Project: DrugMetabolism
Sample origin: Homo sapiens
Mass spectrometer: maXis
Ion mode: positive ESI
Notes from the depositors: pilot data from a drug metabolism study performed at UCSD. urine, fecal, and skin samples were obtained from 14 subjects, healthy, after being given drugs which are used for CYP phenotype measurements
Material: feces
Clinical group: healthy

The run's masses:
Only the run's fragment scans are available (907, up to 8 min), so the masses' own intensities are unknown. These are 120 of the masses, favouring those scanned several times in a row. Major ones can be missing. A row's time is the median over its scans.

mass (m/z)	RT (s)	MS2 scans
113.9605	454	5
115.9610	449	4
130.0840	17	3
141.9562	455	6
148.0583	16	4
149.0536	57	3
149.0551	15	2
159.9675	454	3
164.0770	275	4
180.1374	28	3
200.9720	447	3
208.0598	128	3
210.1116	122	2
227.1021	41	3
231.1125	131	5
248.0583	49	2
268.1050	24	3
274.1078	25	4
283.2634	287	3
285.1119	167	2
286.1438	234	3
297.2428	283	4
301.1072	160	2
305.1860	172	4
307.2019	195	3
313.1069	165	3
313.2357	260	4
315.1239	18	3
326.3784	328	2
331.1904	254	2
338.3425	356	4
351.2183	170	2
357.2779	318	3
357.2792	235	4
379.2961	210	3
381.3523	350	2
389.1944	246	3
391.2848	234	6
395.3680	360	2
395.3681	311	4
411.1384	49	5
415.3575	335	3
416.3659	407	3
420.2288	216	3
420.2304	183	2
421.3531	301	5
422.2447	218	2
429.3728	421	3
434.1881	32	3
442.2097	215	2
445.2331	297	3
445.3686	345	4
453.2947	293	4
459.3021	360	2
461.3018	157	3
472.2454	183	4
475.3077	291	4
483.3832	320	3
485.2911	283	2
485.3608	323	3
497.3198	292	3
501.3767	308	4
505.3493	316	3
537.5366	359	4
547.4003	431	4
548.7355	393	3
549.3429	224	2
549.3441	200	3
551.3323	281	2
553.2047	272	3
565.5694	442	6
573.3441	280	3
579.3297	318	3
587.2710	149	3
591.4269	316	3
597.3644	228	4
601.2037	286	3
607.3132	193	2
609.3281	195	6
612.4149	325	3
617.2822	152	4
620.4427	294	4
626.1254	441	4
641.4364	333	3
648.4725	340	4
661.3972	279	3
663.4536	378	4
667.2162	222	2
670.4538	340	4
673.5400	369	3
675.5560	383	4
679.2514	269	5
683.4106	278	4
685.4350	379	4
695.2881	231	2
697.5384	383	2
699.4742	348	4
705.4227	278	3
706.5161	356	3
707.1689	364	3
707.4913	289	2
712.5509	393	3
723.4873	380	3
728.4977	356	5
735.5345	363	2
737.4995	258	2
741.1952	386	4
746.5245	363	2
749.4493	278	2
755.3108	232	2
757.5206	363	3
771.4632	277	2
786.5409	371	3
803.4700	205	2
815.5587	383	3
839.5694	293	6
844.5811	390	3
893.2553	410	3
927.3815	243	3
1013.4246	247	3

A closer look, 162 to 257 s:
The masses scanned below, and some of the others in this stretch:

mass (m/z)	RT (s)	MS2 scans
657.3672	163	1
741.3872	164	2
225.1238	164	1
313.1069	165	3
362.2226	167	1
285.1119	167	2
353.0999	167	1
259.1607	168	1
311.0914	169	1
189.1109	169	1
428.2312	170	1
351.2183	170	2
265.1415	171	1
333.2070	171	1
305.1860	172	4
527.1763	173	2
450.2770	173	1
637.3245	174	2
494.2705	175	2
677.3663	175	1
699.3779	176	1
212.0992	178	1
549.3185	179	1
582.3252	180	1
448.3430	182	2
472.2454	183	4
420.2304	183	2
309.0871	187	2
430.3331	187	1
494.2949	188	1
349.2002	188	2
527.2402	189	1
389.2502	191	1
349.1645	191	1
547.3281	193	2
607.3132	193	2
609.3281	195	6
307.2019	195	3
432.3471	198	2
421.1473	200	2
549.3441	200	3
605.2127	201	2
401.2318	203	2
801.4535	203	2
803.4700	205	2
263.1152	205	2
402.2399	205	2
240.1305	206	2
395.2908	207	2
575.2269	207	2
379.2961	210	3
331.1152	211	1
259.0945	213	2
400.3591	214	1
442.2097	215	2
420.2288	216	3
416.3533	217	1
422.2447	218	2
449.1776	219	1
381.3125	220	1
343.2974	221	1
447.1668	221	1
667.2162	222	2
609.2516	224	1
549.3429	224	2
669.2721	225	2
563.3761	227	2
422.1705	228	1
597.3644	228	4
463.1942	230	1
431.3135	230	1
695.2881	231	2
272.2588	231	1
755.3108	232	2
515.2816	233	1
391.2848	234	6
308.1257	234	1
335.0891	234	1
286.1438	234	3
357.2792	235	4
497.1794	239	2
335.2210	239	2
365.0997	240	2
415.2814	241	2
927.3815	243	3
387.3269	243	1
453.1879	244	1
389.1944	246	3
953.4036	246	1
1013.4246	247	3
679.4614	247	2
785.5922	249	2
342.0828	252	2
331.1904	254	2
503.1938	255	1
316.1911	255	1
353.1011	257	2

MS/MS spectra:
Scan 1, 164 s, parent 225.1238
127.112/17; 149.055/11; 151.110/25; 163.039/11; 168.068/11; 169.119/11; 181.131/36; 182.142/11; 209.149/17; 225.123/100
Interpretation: Best ion formula, uncertain: C11H17N2O3+. The call may need more than this one scan.

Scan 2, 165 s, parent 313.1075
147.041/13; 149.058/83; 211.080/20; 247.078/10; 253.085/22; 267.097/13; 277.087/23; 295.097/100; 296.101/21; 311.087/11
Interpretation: Likely formula C18H16O5 ([M+H]+, ion C18H17O5+). Confidence 0.76.
Assigned peaks: 149.058 = C9H9O2+ loss of C9H8O3 | 253.085 = C16H13O3+ loss of C2H4O2 | 277.087 = C18H13O3+ loss of 2 H2O | 295.097 = C18H15O4+ loss of H2O

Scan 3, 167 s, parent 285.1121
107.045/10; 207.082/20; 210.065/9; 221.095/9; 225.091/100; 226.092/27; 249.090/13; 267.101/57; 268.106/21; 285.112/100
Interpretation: Best ion formula, uncertain: C17H17O4+. This scan alone may not settle the call. Confidence 0.76.
Assigned peaks: 221.095 = C16H13O+ loss of CH2O2 + H2O | 225.091 = C15H13O2+ loss of C2H4O2 | 249.090 = C17H13O2+ loss of 2 H2O | 267.101 = C17H15O3+ loss of H2O | 285.112 = C17H17O4+ precursor

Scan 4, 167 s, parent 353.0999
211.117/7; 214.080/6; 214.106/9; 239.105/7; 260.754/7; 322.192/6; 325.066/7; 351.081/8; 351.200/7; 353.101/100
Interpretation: Best ion formula, uncertain: C18H18NaO6+. This ion alone may not settle the call.

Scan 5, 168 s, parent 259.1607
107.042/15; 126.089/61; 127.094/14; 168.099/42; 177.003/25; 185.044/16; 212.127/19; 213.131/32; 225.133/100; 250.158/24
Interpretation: Neutral losses: C3H9NO2 to 168.099. No confident formula. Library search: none.

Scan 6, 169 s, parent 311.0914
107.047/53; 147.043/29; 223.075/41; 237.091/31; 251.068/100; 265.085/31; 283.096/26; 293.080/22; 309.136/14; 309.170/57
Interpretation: Likely formula C18H14O5 ([M+H]+, ion C18H15O5+). Confidence 0.76.
Assigned peaks: 147.043 = C9H7O2+ loss of C9H8O3 | 223.075 = C15H11O2+ loss of C3H4O3 | 237.091 = C16H13O2+ loss of C2H2O3 | 251.068 = C16H11O3+ loss of C2H4O2 | 265.085 = C17H13O3+ loss of CH2O2 | 283.096 = C17H15O4+ loss of CO | 293.080 = C18H13O4+ loss of H2O

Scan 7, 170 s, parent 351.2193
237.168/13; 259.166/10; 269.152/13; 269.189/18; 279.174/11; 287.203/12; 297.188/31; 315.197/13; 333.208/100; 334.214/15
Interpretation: Likely formula C20H30O5 ([M+H]+, ion C20H31O5+). Confidence 0.76.
Assigned peaks: 237.168 = C11H25O5+ loss of C9H6 | 259.166 = C17H23O2+ loss of C3H8O3 | 269.152 = C18H21O2+ | 269.189 = C19H25O+ | 279.174 = C20H23O+ | 315.197 = C20H27O3+ loss of 2 H2O | 333.208 = C20H29O4+ loss of H2O

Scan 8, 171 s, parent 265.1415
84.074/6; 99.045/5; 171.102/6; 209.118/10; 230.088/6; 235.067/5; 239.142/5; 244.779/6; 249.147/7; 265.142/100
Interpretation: The ion is C15H21O4+. This scan alone may not settle the call.

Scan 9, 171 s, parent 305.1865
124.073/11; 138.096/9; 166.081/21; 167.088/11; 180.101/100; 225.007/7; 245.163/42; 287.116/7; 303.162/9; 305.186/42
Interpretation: The ion is C17H25N2O3+. This scan alone may not settle the call. Confidence 0.96.
Assigned peaks: 180.101 = C10H14NO2+ loss of C7H11NO | 245.163 = C15H21N2O+ loss of C2H4O2 | 305.186 = C17H25N2O3+ precursor

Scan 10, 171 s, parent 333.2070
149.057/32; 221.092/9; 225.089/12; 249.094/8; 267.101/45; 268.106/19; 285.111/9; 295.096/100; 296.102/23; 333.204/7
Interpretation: Best ion formula, uncertain: C20H29O4+. This ion alone may not settle the call. Some main peaks are unassigned, so the spectrum may be mixed.

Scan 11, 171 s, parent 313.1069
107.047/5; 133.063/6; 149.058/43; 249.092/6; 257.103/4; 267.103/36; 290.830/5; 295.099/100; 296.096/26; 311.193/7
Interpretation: The ion is C18H17O5+. This scan alone may not settle the call.

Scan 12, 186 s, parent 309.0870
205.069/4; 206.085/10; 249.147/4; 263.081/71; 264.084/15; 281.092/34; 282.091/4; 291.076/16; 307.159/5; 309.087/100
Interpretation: Likely formula C17H12N2O4 ([M+H]+, ion C17H13N2O4+). Confidence 0.85.
Structure candidates for C17H12N2O4 [M+H]+, most likely first: Flazin, O=C(O)c1cc2c([nH]c3ccccc32)c(-c2ccc(CO)o2)n1 (46%) | not listed (54%)
Assigned peaks: 263.081 = C16H11N2O2+ loss of CH2O2 | 281.092 = C16H13N2O3+ loss of CO | 291.076 = C17H11N2O3+ loss of H2O | 309.087 = C17H13N2O4+ precursor

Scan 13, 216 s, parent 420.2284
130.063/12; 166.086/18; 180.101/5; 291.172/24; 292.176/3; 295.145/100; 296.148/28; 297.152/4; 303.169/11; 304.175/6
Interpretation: Best ion formula, uncertain: C25H30N3O3+. Confidence 0.61.
Assigned peaks: 166.086 = C9H12NO2+ | 180.101 = C10H14NO2+ | 303.169 = C17H23N2O3+ loss of C8H7N

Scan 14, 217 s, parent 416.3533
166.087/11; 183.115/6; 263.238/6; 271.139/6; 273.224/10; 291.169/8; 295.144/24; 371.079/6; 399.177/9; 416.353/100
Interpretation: Best ion formula, uncertain: C27H46NO2+.

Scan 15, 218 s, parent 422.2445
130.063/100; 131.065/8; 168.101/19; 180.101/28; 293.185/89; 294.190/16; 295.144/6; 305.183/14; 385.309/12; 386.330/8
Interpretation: Likely formula C25H31N3O3 ([M+H]+, ion C25H32N3O3+). Confidence 0.85.
Assigned peaks: 130.063 = C9H8N+ | 168.101 = C9H14NO2+ | 180.101 = C10H14NO2+ | 293.185 = C16H25N2O3+ loss of C9H7N | 305.183 = C17H25N2O3+ loss of C8H7N

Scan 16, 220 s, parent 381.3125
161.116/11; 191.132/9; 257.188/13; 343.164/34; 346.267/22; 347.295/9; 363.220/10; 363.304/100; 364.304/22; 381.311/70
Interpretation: Best ion formula, uncertain: C22H41N2O3+. This scan alone may not settle the call.

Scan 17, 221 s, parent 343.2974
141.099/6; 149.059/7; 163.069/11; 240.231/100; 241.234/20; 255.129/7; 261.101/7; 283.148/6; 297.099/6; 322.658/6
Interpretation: Best ion formula, uncertain: C19H39N2O3+. Confidence 0.90. Class: Carboxylic acids and derivatives. This scan alone may not settle the call.
Assigned peaks: 149.059 = C9H9O2+ | 240.231 = C15H30NO+ loss of C4H9NO2

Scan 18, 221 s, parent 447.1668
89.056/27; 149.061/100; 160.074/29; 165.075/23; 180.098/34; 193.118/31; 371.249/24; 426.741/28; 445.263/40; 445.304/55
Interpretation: Best ion formula, uncertain: C23H27O9+. This scan alone may not settle the call. Some main peaks are unassigned, so the spectrum may be mixed.

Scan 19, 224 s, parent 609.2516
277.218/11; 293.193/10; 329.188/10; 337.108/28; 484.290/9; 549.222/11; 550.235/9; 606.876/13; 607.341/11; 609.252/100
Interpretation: Best ion formula, uncertain: C28H42NaO13+. This scan alone may not settle the call.

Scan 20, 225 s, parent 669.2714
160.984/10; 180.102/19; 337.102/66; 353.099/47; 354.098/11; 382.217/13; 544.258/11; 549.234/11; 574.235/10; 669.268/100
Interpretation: No confident formula. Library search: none.

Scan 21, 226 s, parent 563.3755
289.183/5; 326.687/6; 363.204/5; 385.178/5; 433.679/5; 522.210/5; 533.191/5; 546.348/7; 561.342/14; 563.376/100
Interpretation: Best ion formula, uncertain: C27H56NaO10+. This ion alone may not settle the call.

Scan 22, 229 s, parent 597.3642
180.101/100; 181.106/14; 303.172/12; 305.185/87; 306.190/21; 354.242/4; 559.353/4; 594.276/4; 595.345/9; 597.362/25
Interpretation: [M+H]+ of C33H48N4O6; best candidate, uncertain: Stercobilinogen, CCC1C(=O)NC(Cc2[nH]c(Cc3[nH]c(CC4NC(=O)C(C)C4CC)c(C)c3CCC(=O)O)c(CCC(=O)O)c2C)C1C. Confidence 0.70. Class: Tetrapyrroles and derivatives.
Structure candidates for C33H48N4O6 [M+H]+, most likely first: Stercobilinogen, CCC1C(=O)NC(Cc2[nH]c(Cc3[nH]c(CC4NC(=O)C(C)C4CC)c(C)c3CCC(=O)O)c(CCC(=O)O)c2C)C1C (70%) | not listed (30%)
Assigned peaks: 180.101 = C10H14NO2+ | 305.185 = C17H25N2O3+ | 597.362 = C33H49N4O6+ precursor

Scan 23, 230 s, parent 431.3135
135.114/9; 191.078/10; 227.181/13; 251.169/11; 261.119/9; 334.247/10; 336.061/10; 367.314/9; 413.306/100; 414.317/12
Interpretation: Best ion formula, uncertain: C27H43O4+. This scan alone may not settle the call. Confidence 0.75.
Assigned peaks: 227.181 = C17H23+ | 413.306 = C27H41O3+ loss of H2O

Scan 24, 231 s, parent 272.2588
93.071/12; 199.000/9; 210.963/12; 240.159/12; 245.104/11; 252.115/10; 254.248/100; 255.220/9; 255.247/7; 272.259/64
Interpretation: Best ion formula, uncertain: C16H34NO2+. This scan alone may not settle the call. Confidence 0.90.
Assigned peaks: 254.248 = C16H32NO+ loss of H2O | 272.259 = C16H34NO2+ precursor

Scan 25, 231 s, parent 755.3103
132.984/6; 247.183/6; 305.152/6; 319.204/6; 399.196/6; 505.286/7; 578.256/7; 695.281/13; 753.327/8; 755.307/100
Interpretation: Best ion formula, uncertain: C34H52NaO17+. This scan alone may not settle the call. Confidence 0.74.
Assigned peaks: 695.281 = C32H48NaO15+ loss of C2H4O2 | 755.307 = C34H52NaO17+ precursor

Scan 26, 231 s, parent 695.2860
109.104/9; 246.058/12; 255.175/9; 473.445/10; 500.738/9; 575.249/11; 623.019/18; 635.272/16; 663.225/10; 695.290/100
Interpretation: Best ion formula, uncertain: C32H48NaO15+. This scan alone may not settle the call.

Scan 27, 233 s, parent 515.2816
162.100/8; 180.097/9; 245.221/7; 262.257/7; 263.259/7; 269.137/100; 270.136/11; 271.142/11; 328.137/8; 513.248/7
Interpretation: Likely dibutyl (s)-malate, CCCCOC(=O)CC(O)C(=O)OCCCC (C12H22O5, [2M+Na]+). This ion alone may not settle the call. Confidence 0.70.

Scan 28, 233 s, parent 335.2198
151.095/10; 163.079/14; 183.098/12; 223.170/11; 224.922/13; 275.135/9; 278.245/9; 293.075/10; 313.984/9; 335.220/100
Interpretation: Best ion formula, uncertain: C18H32NaO4+. This scan alone may not settle the call.

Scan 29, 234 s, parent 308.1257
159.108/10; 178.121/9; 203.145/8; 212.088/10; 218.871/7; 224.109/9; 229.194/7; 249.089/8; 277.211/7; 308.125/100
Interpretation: The ion is C17H19NNaO3+. This ion alone may not settle the call.

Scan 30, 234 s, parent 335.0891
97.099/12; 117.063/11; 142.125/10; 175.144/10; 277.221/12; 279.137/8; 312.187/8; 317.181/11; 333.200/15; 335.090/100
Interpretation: Best ion formula, uncertain: C18H16NaO5+. This ion alone may not settle the call.

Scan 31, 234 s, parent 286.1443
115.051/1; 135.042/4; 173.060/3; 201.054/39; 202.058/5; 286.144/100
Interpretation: Piperine, C17H19NO3, [M+H]+, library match (level 2). SMILES O=C(C=CC=Cc1ccc2c(c1)OCO2)N1CCCCC1. (Alkaloids and derivatives).
Assigned peaks: 135.042 = C8H7O2+ loss of C9H13NO | 173.060 = C11H9O2+ from *C=CC=Cc1ccc2c(c1)OCO2 | 201.054 = C12H9O3+ from *C(=O)C=CC=Cc1ccc2c(c1)OCO2 | 286.144 = C17H20NO3+ precursor

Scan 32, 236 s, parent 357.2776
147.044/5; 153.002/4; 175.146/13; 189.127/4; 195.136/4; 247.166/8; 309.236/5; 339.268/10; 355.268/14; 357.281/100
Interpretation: The ion is C24H37O2+. This scan alone may not settle the call.

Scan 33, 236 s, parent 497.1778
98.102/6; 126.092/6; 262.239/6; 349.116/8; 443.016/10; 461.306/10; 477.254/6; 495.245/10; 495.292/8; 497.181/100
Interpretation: The ion is C25H30NaO9+. This scan alone may not settle the call.

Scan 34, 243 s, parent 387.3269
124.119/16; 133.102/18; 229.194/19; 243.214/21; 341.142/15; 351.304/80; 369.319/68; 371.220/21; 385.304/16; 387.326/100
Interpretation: Best ion formula, uncertain: C26H43O2+. Some main peaks are unassigned, so the spectrum may be mixed.

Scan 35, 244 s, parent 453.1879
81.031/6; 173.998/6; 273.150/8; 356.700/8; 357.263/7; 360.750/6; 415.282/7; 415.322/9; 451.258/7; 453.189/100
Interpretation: Best ion formula, uncertain: C24H30NaO7+. This ion alone may not settle the call.

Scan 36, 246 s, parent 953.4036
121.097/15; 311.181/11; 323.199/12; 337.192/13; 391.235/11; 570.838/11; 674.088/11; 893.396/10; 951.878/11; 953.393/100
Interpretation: Best ion formula, uncertain: C44H66NaO21+. This scan alone may not settle the call. Confidence 0.79.

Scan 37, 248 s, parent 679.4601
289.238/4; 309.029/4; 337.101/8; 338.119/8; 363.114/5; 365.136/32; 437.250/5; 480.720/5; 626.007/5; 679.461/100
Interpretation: Best ion formula, uncertain: C33H68NaO12+. This ion alone may not settle the call.

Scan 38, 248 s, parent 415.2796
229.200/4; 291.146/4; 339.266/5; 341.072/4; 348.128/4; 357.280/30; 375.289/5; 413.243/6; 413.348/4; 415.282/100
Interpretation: Best ion formula, uncertain: C24H40NaO4+. This scan alone may not settle the call.

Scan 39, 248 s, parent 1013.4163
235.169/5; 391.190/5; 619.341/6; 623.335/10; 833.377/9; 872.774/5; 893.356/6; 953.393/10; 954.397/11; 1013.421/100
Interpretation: Best ion formula, uncertain: C46H70NaO23+. This scan alone may not settle the call. Confidence 0.72.
Assigned peaks: 235.169 = C15H23O2+ | 953.393 = C44H66NaO21+ loss of C2H4O2 | 1013.421 = C46H70NaO23+ precursor

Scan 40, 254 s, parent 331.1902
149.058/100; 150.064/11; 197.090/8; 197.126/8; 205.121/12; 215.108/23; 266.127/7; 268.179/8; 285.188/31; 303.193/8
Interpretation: Likely formula C20H26O4 ([M+H]+, ion C20H27O4+). Confidence 0.87.
Structure candidates for C20H26O4 [M+H]+, most likely first: Carnosol, CC(C)c1cc2c(c(O)c1O)C13CCCC(C)(C)C1CC2OC3=O (26%) | CC(C)c1cc(O)c2c(c1O)C1CC3C(C)(C)CCCC23C(=O)O1 (5%) | not listed (69%)
Assigned peaks: 149.058 = C9H9O2+ loss of C11H18O2 | 205.121 = C13H17O2+ loss of C7H10O2 | 215.108 = C14H15O2+ loss of C6H12O2 | 303.193 = C19H27O3+ loss of CO

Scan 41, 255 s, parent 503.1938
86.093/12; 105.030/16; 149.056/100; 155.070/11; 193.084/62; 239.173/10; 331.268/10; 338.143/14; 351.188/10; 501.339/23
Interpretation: The ion is C26H31O10+. This scan alone may not settle the call. Some main peaks are unassigned, so the spectrum may be mixed.

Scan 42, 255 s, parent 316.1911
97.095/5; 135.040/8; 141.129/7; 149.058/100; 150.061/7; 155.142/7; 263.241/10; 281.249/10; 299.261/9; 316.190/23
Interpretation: Best ion formula, uncertain: C19H26NO3+. This scan alone may not settle the call. Confidence 0.73.
Structure candidates for C19H22O3 [M+NH4]+, most likely first: 2-(4-tert-butylphenoxy)ethyl benzoate, CC(C)(C)c1ccc(OCCOC(=O)c2ccccc2)cc1 (26%) | not listed (74%)
Assigned peaks: 149.058 = C9H9O2+ loss of C10H17NO | 155.142 = C10H19O+ loss of C9H7NO2 | 316.190 = C19H26NO3+ precursor

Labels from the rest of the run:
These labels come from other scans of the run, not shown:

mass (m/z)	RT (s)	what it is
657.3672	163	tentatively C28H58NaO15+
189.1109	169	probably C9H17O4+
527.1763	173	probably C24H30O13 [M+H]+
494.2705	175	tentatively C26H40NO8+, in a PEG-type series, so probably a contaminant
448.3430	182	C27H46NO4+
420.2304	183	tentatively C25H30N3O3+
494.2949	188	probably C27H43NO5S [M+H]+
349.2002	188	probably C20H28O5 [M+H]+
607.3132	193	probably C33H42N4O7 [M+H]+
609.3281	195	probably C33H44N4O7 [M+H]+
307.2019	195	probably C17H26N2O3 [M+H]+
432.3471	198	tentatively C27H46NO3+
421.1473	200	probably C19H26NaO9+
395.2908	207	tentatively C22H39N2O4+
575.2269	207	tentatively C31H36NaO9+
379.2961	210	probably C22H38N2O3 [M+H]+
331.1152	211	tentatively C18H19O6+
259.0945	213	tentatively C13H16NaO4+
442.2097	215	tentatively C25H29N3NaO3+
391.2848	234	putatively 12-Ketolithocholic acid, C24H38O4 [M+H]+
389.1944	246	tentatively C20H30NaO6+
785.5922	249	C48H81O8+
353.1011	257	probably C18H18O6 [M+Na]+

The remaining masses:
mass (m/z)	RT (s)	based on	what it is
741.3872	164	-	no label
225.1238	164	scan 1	tentatively C11H17N2O3+
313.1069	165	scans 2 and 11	probably C18H16O5 [M+H]+
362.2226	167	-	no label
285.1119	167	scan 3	tentatively C17H17O4+
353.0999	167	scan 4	tentatively C18H18NaO6+
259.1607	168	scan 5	no label
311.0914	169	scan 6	probably C18H14O5 [M+H]+
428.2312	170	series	probably an ethoxylated polymer, in a series 44.026 Da apart in neutral mass
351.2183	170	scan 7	probably C20H30O5 [M+H]+
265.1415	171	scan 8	probably C15H21O4+
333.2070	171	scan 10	tentatively C20H29O4+ (the spectrum may be mixed)
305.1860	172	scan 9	probably C17H25N2O3+
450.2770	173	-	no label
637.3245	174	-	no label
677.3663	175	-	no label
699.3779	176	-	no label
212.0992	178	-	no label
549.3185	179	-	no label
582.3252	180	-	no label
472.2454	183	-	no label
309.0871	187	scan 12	probably C17H12N2O4 [M+H]+
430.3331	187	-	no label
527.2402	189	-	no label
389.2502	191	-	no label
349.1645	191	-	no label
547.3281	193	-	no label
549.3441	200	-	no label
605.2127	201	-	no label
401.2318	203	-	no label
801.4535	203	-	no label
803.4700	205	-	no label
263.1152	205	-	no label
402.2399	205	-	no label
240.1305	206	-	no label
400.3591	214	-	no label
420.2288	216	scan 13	tentatively C25H30N3O3+
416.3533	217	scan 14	tentatively C27H46NO2+
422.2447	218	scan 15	probably C25H31N3O3 [M+H]+
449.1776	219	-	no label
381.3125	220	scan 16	tentatively C22H41N2O3+
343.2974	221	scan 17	tentatively C19H39N2O3+
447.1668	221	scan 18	tentatively C23H27O9+ (the spectrum may be mixed)
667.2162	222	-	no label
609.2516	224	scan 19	tentatively C28H42NaO13+
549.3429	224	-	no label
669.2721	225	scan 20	no label
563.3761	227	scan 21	tentatively C27H56NaO10+
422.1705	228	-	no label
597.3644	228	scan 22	tentatively Stercobilinogen, C33H48N4O6 [M+H]+
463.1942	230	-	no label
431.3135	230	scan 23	tentatively C27H43O4+
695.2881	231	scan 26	tentatively C32H48NaO15+
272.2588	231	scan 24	tentatively C16H34NO2+
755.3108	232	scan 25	tentatively C34H52NaO17+
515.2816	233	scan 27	likely dibutyl (s)-malate, C12H22O5 [2M+Na]+, usually a lab contaminant
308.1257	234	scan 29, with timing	probably [M+Na]+ of the molecule that gives 286.1438 (putatively Piperine)
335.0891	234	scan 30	tentatively C18H16NaO5+
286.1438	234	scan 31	putatively Piperine, C17H19NO3 [M+H]+
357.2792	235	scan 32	probably C24H37O2+
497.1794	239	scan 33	probably C25H30NaO9+
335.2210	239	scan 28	tentatively C18H32NaO4+
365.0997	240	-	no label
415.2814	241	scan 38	tentatively C24H40NaO4+
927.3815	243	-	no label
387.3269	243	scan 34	tentatively C26H43O2+ (the spectrum may be mixed)
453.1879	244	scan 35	tentatively C24H30NaO7+
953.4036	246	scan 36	tentatively C44H66NaO21+
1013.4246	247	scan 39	tentatively C46H70NaO23+
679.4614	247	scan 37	tentatively C33H68NaO12+
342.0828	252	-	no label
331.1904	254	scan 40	probably C20H26O4 [M+H]+
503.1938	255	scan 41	probably C26H31O10+ (the spectrum may be mixed)
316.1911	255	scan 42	tentatively C19H26NO3+

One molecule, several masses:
- At 234 s, 2 masses probably come from one molecule, putatively Piperine (C17H19NO3): 286.1438 [M+H]+ and 308.1257 [M+Na]+.